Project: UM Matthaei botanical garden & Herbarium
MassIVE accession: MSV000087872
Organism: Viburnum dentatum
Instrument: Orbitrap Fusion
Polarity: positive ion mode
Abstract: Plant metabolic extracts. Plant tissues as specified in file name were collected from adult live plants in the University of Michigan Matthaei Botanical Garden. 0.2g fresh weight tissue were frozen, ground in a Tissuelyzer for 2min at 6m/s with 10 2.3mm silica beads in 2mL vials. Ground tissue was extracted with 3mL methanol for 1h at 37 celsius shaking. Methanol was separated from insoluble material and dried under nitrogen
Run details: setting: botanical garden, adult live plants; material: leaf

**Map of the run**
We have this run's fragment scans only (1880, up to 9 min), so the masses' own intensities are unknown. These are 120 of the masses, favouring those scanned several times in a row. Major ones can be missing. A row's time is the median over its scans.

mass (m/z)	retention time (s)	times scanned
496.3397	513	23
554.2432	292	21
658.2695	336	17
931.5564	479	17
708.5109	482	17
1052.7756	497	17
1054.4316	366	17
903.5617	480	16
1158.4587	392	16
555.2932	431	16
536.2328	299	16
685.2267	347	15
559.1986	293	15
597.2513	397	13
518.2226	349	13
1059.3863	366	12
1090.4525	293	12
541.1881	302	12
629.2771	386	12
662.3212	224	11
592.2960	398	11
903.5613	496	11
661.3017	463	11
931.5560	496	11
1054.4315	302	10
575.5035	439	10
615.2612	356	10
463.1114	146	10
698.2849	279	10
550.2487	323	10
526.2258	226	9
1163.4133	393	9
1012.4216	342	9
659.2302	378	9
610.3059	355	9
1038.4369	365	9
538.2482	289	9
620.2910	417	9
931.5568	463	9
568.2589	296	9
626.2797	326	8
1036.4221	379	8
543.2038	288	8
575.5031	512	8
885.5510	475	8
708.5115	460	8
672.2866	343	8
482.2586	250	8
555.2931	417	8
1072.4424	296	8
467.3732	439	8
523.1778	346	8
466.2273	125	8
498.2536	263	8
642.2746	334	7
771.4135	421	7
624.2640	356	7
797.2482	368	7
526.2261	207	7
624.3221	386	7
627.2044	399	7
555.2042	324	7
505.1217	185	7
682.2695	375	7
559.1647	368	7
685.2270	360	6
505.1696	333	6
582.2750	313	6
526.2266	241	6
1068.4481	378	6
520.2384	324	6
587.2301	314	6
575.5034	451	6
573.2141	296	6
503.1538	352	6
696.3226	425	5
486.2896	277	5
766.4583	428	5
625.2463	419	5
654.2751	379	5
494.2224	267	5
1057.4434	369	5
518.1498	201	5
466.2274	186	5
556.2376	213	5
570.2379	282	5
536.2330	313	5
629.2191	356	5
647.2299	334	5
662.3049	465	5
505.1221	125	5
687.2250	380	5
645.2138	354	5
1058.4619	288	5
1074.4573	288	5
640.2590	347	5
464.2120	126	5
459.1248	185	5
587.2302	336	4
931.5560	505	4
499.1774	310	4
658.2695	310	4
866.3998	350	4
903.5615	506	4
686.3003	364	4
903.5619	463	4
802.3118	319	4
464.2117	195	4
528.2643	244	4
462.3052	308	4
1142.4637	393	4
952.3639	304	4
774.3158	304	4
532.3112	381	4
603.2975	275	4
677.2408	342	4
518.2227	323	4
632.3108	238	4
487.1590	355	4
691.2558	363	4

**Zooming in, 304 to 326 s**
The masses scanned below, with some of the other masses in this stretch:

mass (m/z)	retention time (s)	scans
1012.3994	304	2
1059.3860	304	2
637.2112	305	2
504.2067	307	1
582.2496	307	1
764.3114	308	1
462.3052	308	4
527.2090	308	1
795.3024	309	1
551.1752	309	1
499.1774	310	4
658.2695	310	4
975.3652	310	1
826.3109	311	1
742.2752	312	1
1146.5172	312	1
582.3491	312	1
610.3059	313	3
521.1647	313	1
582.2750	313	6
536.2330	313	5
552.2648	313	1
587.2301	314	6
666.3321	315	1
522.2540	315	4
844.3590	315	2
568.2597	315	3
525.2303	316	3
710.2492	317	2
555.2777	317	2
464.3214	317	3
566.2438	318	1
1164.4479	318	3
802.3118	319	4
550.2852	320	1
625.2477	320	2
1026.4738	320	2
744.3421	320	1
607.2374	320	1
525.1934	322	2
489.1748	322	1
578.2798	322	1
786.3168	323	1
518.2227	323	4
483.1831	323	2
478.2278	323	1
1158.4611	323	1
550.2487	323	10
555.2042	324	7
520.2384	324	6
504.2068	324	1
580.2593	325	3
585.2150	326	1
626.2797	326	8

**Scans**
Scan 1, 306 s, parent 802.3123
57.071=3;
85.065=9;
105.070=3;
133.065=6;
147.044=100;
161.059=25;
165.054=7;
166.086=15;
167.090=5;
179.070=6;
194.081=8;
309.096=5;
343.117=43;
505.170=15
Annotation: C36H52NO19+; most likely C36H48O19 as [M+NH4]+. No structure assigned.
Peak formulas, by exact mass: 85.065: C5H9O+; 133.065: C9H9O+; 147.044: C9H7O2+; 165.054: C9H9O3+; 166.086: C9H12NO2+; 194.081: C10H12NO3+; 309.096: C15H17O7+; 343.117: C19H19O6+; 505.170: C25H29O11+

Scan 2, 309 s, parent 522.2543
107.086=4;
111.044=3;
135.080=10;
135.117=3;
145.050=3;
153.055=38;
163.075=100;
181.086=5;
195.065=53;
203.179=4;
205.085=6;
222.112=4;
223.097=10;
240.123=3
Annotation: C23H40NO12+; most likely C23H36O12 as [M+NH4]+. No structure assigned.
Peak formulas, by exact mass: 107.086: C8H11+; 135.080: C9H11O+; 153.055: C8H9O3+; 163.075: C10H11O2+; 181.086: C10H13O3+; 195.065: C10H11O4+; 203.179: C15H23+; 205.085: C12H13O3+; 222.112: C12H16NO3+; 223.097: C12H15O4+

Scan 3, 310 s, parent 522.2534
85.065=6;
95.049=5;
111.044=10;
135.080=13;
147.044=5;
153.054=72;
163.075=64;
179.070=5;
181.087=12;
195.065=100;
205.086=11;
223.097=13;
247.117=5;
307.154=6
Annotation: C23H40NO12+; most likely C23H36O12 as [M+NH4]+. No structure assigned.
Peak formulas, by exact mass: 85.065: C5H9O+; 95.049: C6H7O+; 111.044: C6H7O2+; 135.080: C9H11O+; 147.044: C9H7O2+; 153.054: C8H9O3+; 163.075: C10H11O2+; 181.087: C10H13O3+; 195.065: C10H11O4+; 205.086: C12H13O3+; 223.097: C12H15O4+

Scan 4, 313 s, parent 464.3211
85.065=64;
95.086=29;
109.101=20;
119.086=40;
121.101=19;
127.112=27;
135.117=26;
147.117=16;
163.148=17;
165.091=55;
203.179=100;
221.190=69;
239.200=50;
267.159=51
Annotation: C23H46NO8+; most likely C23H42O8 as [M+NH4]+. No structure assigned. A better scan would help confirm this.
Peak formulas, by exact mass: 85.065: C5H9O+; 95.086: C7H11+; 109.101: C8H13+; 119.086: C9H11+; 121.101: C9H13+; 127.112: C8H15O+; 135.117: C10H15+; 147.117: C11H15+; 163.148: C12H19+; 165.091: C10H13O2+; 203.179: C15H23+; 221.190: C15H25O+; 239.200: C15H27O2+

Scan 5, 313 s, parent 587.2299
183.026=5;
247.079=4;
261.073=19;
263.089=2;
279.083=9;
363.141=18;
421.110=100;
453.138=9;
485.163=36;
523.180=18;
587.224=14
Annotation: C25H40NaO14+; most likely C25H40O14 as [M+Na]+. No structure assigned.

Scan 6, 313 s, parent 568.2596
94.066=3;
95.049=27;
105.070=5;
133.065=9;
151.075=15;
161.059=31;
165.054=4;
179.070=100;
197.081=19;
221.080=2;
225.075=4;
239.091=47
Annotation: C24H42NO14+; most likely C24H38O14 as [M+NH4]+. No structure assigned.
Peak formulas, by exact mass: 95.049: C6H7O+; 105.070: C8H9+; 133.065: C9H9O+; 151.075: C9H11O2+; 197.081: C10H13O4+; 239.091: C12H15O5+

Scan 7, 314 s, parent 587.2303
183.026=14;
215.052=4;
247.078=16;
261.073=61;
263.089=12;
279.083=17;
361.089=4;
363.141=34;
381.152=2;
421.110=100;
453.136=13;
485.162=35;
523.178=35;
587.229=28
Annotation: C25H40NaO14+; most likely C25H40O14 as [M+Na]+. No structure assigned. Class: Prenol lipids.
Peak formulas, by exact mass: 183.026: C6H8NaO5+; 247.078: C8H16NaO7+; 261.073: C12H14NaO5+; 263.089: C12H16NaO5+; 279.083: C12H16NaO6+; 363.141: C17H24NaO7+; 453.136: C19H26NaO11+; 485.162: C20H30NaO12+; 587.229: C25H40NaO14+ (precursor)

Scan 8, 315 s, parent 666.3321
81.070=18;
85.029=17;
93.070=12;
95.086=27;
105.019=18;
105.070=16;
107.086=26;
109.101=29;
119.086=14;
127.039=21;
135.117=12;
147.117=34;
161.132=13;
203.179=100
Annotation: C30H52NO15+; most likely C30H48O15 as [M+NH4]+. No structure assigned.
Peak formulas, by exact mass: 81.070: C6H9+; 85.029: C4H5O2+; 93.070: C7H9+; 95.086: C7H11+; 105.019: C3H5O4+; 105.070: C8H9+; 107.086: C8H11+; 109.101: C8H13+; 119.086: C9H11+; 127.039: C6H7O3+; 135.117: C10H15+; 147.117: C11H15+; 161.132: C12H17+; 203.179: C15H23+

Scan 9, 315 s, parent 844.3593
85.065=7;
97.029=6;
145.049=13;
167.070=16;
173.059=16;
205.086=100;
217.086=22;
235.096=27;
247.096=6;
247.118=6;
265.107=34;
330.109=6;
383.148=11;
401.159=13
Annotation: Small ions: 97.029 C5H5O2+, 85.065 C5H9O+. No formula scored well. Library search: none.

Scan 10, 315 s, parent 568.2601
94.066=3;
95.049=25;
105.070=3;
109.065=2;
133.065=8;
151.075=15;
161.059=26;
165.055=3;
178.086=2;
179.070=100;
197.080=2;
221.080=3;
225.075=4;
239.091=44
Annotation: C24H42NO14+; most likely C24H38O14 as [M+NH4]+. No structure assigned.
Peak formulas, by exact mass: 95.049: C6H7O+; 133.065: C9H9O+; 151.075: C9H11O2+; 225.075: C11H13O5+; 239.091: C12H15O5+

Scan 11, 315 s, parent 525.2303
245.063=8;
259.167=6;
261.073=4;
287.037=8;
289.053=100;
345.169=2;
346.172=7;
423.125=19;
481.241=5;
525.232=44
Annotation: C24H38NaO11+; most likely C24H38O11 as [M+Na]+. No structure assigned.
Peak formulas, by exact mass: 245.063: C8H14NaO7+; 259.167: C15H24NaO2+; 287.037: C9H12NaO9+; 289.053: C9H14NaO9+; 423.125: C18H24NaO10+; 481.241: C23H38NaO9+; 525.232: C24H38NaO11+ (precursor)

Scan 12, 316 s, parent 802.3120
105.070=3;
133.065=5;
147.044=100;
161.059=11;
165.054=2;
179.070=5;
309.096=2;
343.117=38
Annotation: C36H52NO19+; most likely C36H48O19 as [M+NH4]+. No structure assigned.
Peak formulas, by exact mass: 133.065: C9H9O+; 147.044: C9H7O2+; 343.117: C19H19O6+

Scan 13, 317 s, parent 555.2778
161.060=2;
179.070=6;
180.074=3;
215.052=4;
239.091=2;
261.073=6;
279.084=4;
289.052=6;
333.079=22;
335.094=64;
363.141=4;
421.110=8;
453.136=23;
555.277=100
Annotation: Ion formula probably C26H44NaO11+. A better scan would help confirm this.
Peak formulas, by exact mass: 215.052: C7H12NaO6+; 261.073: C12H14NaO5+; 279.084: C12H16NaO6+; 289.052: C9H14NaO9+; 333.079: C11H18NaO10+; 335.094: C11H20NaO10+; 363.141: C17H24NaO7+; 555.277: C26H44NaO11+ (precursor)

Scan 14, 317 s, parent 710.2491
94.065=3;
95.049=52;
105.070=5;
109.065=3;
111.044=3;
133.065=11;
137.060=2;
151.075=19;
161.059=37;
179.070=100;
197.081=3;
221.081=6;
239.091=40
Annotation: Ion formula probably C29H44NO19+.
Peak formulas, by exact mass: 95.049: C6H7O+; 105.070: C8H9+; 133.065: C9H9O+; 151.075: C9H11O2+; 221.081: C12H13O4+; 239.091: C12H15O5+

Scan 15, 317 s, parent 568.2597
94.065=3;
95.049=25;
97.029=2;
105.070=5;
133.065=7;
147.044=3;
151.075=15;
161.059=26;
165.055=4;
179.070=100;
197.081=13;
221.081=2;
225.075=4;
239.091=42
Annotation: C24H42NO14+; most likely C24H38O14 as [M+NH4]+. No structure assigned.
Peak formulas, by exact mass: 95.049: C6H7O+; 105.070: C8H9+; 133.065: C9H9O+; 151.075: C9H11O2+; 165.055: C9H9O3+; 197.081: C10H13O4+; 225.075: C11H13O5+; 239.091: C12H15O5+

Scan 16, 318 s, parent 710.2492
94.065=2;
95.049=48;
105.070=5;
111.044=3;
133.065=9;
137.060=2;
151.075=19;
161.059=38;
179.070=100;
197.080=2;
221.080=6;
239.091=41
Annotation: Ion formula probably C29H44NO19+.
Peak formulas, by exact mass: 95.049: C6H7O+; 105.070: C8H9+; 133.065: C9H9O+; 151.075: C9H11O2+; 221.080: C12H13O4+; 239.091: C12H15O5+

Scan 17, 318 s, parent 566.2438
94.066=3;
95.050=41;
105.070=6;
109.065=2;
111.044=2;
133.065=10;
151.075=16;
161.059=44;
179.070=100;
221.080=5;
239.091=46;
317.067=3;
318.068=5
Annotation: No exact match. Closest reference: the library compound, CC(=O)OCC1(O)C(O)CC2C(COC3OC(CO)C(O)C(O)C3O)=COC(OC(=O)CC(C)C)C21 ([M+NH4]+ 538.2494), shifted by +27.9949 (+CO). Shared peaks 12, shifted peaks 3. So [M+NH4]+ of C24H36O14. Treat the relationship as a lead only.
Peak formulas, by exact mass: 95.050: C6H7O+; 105.070: C8H9+; 109.065: C7H9O+; 111.044: C6H7O2+; 133.065: C9H9O+; 151.075: C9H11O2+; 221.080: C12H13O4+; 239.091: C12H15O5+

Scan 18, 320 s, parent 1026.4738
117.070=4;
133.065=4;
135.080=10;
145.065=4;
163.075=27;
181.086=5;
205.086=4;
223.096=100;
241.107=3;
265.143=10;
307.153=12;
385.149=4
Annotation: [2M+NH4]+ of C23H36O12; a weak lead is CC(=O)OCC1(O)CCC2C(COC3OC(CO)C(O)C(O)C3O)=COC(OC(=O)CC(C)C)C21 or something close to it. Another ion of the same compound would help confirm this.
Peak formulas, by exact mass: 135.080: C9H11O+; 163.075: C10H11O2+; 181.086: C10H13O3+; 223.096: C12H15O4+; 265.143: C15H21O4+

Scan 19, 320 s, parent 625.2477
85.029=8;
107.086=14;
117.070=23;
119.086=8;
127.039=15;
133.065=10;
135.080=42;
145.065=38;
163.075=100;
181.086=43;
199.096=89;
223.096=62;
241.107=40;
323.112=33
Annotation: The ion is C30H41O14+. Class: Prenol lipids.
Peak formulas, by exact mass: 85.029: C4H5O2+; 107.086: C8H11+; 117.070: C9H9+; 119.086: C9H11+; 127.039: C6H7O3+; 133.065: C9H9O+; 135.080: C9H11O+; 145.065: C10H9O+; 163.075: C10H11O2+; 181.086: C10H13O3+; 199.096: C10H15O4+; 223.096: C12H15O4+; 241.107: C12H17O5+; 323.112: C16H19O7+

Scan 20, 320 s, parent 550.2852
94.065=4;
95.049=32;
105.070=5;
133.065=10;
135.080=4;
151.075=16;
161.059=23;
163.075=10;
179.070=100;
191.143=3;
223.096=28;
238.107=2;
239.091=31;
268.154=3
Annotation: C25H44NO12+; most likely C25H40O12 as [M+NH4]+. No structure assigned.
Peak formulas, by exact mass: 95.049: C6H7O+; 105.070: C8H9+; 133.065: C9H9O+; 135.080: C9H11O+; 151.075: C9H11O2+; 163.075: C10H11O2+; 223.096: C12H15O4+; 239.091: C12H15O5+

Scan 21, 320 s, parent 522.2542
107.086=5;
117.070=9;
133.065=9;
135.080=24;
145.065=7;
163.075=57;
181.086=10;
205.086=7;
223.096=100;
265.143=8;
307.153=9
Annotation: [M+NH4]+ of C23H36O12; a weak lead is CC(=O)OCC1(O)CCC2C(COC3OC(CO)C(O)C(O)C3O)=COC(OC(=O)CC(C)C)C21 or something close to it.
Peak formulas, by exact mass: 107.086: C8H11+; 117.070: C9H9+; 133.065: C9H9O+; 135.080: C9H11O+; 145.065: C10H9O+; 163.075: C10H11O2+; 181.086: C10H13O3+; 205.086: C12H13O3+; 223.096: C12H15O4+; 265.143: C15H21O4+

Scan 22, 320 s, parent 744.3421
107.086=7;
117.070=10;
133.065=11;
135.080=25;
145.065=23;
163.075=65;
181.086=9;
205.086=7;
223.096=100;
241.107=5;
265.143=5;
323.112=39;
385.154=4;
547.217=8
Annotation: C35H54NO16+; most likely C35H50O16 as [M+NH4]+. No structure assigned. A better scan would help confirm this.
Peak formulas, by exact mass: 107.086: C8H11+; 117.070: C9H9+; 133.065: C9H9O+; 135.080: C9H11O+; 145.065: C10H9O+; 163.075: C10H11O2+; 181.086: C10H13O3+; 205.086: C12H13O3+; 223.096: C12H15O4+; 241.107: C12H17O5+; 265.143: C15H21O4+; 323.112: C16H19O7+

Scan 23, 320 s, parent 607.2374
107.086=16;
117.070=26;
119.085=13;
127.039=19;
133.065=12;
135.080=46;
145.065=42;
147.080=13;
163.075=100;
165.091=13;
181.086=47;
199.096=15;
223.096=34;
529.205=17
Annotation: The ion is C30H39O13+.
Peak formulas, by exact mass: 107.086: C8H11+; 117.070: C9H9+; 119.085: C9H11+; 127.039: C6H7O3+; 133.065: C9H9O+; 135.080: C9H11O+; 145.065: C10H9O+; 147.080: C10H11O+; 163.075: C10H11O2+; 165.091: C10H13O2+; 181.086: C10H13O3+; 199.096: C10H15O4+; 223.096: C12H15O4+; 529.205: C28H33O10+

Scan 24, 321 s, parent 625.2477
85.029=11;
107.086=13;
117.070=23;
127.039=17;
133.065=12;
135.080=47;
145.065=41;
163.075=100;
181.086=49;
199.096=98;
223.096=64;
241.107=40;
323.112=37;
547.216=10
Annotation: The ion is C30H41O14+. Class: Prenol lipids.
Peak formulas, by exact mass: 85.029: C4H5O2+; 107.086: C8H11+; 117.070: C9H9+; 127.039: C6H7O3+; 133.065: C9H9O+; 135.080: C9H11O+; 145.065: C10H9O+; 163.075: C10H11O2+; 181.086: C10H13O3+; 199.096: C10H15O4+; 223.096: C12H15O4+; 241.107: C12H17O5+; 323.112: C16H19O7+

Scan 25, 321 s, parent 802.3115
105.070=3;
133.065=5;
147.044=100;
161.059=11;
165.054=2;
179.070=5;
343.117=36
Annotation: C36H52NO19+; most likely C36H48O19 as [M+NH4]+. No structure assigned.
Peak formulas, by exact mass: 133.065: C9H9O+; 147.044: C9H7O2+; 343.117: C19H19O6+

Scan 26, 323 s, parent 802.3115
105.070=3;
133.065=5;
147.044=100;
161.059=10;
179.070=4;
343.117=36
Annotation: C36H52NO19+; most likely C36H48O19 as [M+NH4]+. No structure assigned.
Peak formulas, by exact mass: 133.065: C9H9O+; 147.044: C9H7O2+; 343.117: C19H19O6+

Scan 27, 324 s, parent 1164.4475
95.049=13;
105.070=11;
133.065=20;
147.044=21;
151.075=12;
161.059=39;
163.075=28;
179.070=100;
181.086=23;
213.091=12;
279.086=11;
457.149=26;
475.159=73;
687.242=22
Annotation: Small ions: 105.070 C8H9+, 95.049 C6H7O+. No formula scored well. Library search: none.

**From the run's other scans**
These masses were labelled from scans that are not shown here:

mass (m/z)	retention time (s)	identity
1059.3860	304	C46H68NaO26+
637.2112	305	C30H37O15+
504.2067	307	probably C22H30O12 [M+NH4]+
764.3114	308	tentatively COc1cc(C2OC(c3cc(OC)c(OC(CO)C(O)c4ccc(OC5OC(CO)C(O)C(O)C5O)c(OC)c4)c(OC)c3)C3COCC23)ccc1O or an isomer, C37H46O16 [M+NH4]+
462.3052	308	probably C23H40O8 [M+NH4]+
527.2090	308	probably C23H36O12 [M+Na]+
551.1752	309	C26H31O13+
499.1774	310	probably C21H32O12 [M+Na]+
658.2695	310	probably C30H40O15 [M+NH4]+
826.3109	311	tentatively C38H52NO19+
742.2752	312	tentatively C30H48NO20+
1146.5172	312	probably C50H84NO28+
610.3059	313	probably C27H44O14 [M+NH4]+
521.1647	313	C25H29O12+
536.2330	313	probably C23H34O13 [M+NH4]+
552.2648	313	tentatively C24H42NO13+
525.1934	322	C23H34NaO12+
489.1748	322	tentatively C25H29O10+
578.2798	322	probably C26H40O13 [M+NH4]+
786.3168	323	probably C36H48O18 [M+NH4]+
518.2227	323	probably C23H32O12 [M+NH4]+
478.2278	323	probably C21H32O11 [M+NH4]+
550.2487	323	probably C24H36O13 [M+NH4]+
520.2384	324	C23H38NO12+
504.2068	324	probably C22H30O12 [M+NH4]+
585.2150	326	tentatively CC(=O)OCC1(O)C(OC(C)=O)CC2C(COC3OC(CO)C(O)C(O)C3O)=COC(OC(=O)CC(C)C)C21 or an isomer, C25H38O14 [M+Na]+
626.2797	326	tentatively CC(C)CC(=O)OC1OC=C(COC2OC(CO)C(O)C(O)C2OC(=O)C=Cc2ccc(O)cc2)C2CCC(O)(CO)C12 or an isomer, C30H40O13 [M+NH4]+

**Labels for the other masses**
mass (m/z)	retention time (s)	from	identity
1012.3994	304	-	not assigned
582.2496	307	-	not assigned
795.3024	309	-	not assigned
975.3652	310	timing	probably [2M+Na]+ of the molecule that gives 499.1774 (C21H32O12)
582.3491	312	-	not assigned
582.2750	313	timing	probably [M+NH4]+ of the molecule that gives 587.2301 (C25H40O14)
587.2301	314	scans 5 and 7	probably C25H40O14 [M+Na]+
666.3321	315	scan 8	probably C30H48O15 [M+NH4]+
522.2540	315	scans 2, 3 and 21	tentatively CC(=O)OCC1(O)CCC2C(COC3OC(CO)C(O)C(O)C3O)=COC(OC(=O)CC(C)C)C21 or an isomer, C23H36O12 [M+NH4]+
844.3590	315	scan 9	not assigned
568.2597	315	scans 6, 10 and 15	probably C24H38O14 [M+NH4]+
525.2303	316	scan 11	probably C24H38O11 [M+Na]+
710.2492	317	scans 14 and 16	tentatively C29H44NO19+
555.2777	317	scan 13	tentatively C26H44NaO11+
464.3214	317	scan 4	probably C23H42O8 [M+NH4]+
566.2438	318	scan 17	probably C24H36O14 [M+NH4]+
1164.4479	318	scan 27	not assigned
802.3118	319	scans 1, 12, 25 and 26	probably C36H48O19 [M+NH4]+
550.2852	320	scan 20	probably C25H40O12 [M+NH4]+
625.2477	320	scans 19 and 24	C30H41O14+
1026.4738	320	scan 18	tentatively CC(=O)OCC1(O)CCC2C(COC3OC(CO)C(O)C(O)C3O)=COC(OC(=O)CC(C)C)C21 or an isomer, C23H36O12 [2M+NH4]+
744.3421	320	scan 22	probably C35H50O16 [M+NH4]+
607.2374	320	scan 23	C30H39O13+
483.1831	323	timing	probably [M+Na]+ of the molecule that gives 478.2278 (C21H32O11)
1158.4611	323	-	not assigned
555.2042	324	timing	probably [M+Na]+ of the molecule that gives 550.2487 (C24H36O13)
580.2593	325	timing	probably [M+NH4]+ of the molecule that gives 585.2150 (C25H38O14)

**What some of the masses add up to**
- At 310 s, 2 masses probably come from one molecule, C21H32O12: 499.1774 [M+Na]+ and 975.3652 [2M+Na]+.
- At 314 s, 2 masses probably come from one molecule, C25H40O14: 587.2301 [M+Na]+ and 582.2750 [M+NH4]+.
- At 323 s, 2 masses probably come from one molecule, C21H32O11: 478.2278 [M+NH4]+ and 483.1831 [M+Na]+.
- At 323 s, 2 masses probably come from one molecule, C24H36O13: 550.2487 [M+NH4]+ and 555.2042 [M+Na]+.
- At 326 s, 2 masses probably come from one molecule, tentatively CC(=O)OCC1(O)C(OC(C)=O)CC2C(COC3OC(CO)C(O)C(O)C3O)=COC(OC(=O)CC(C)C)C21 or an isomer (C25H38O14): 585.2150 [M+Na]+ and 580.2593 [M+NH4]+.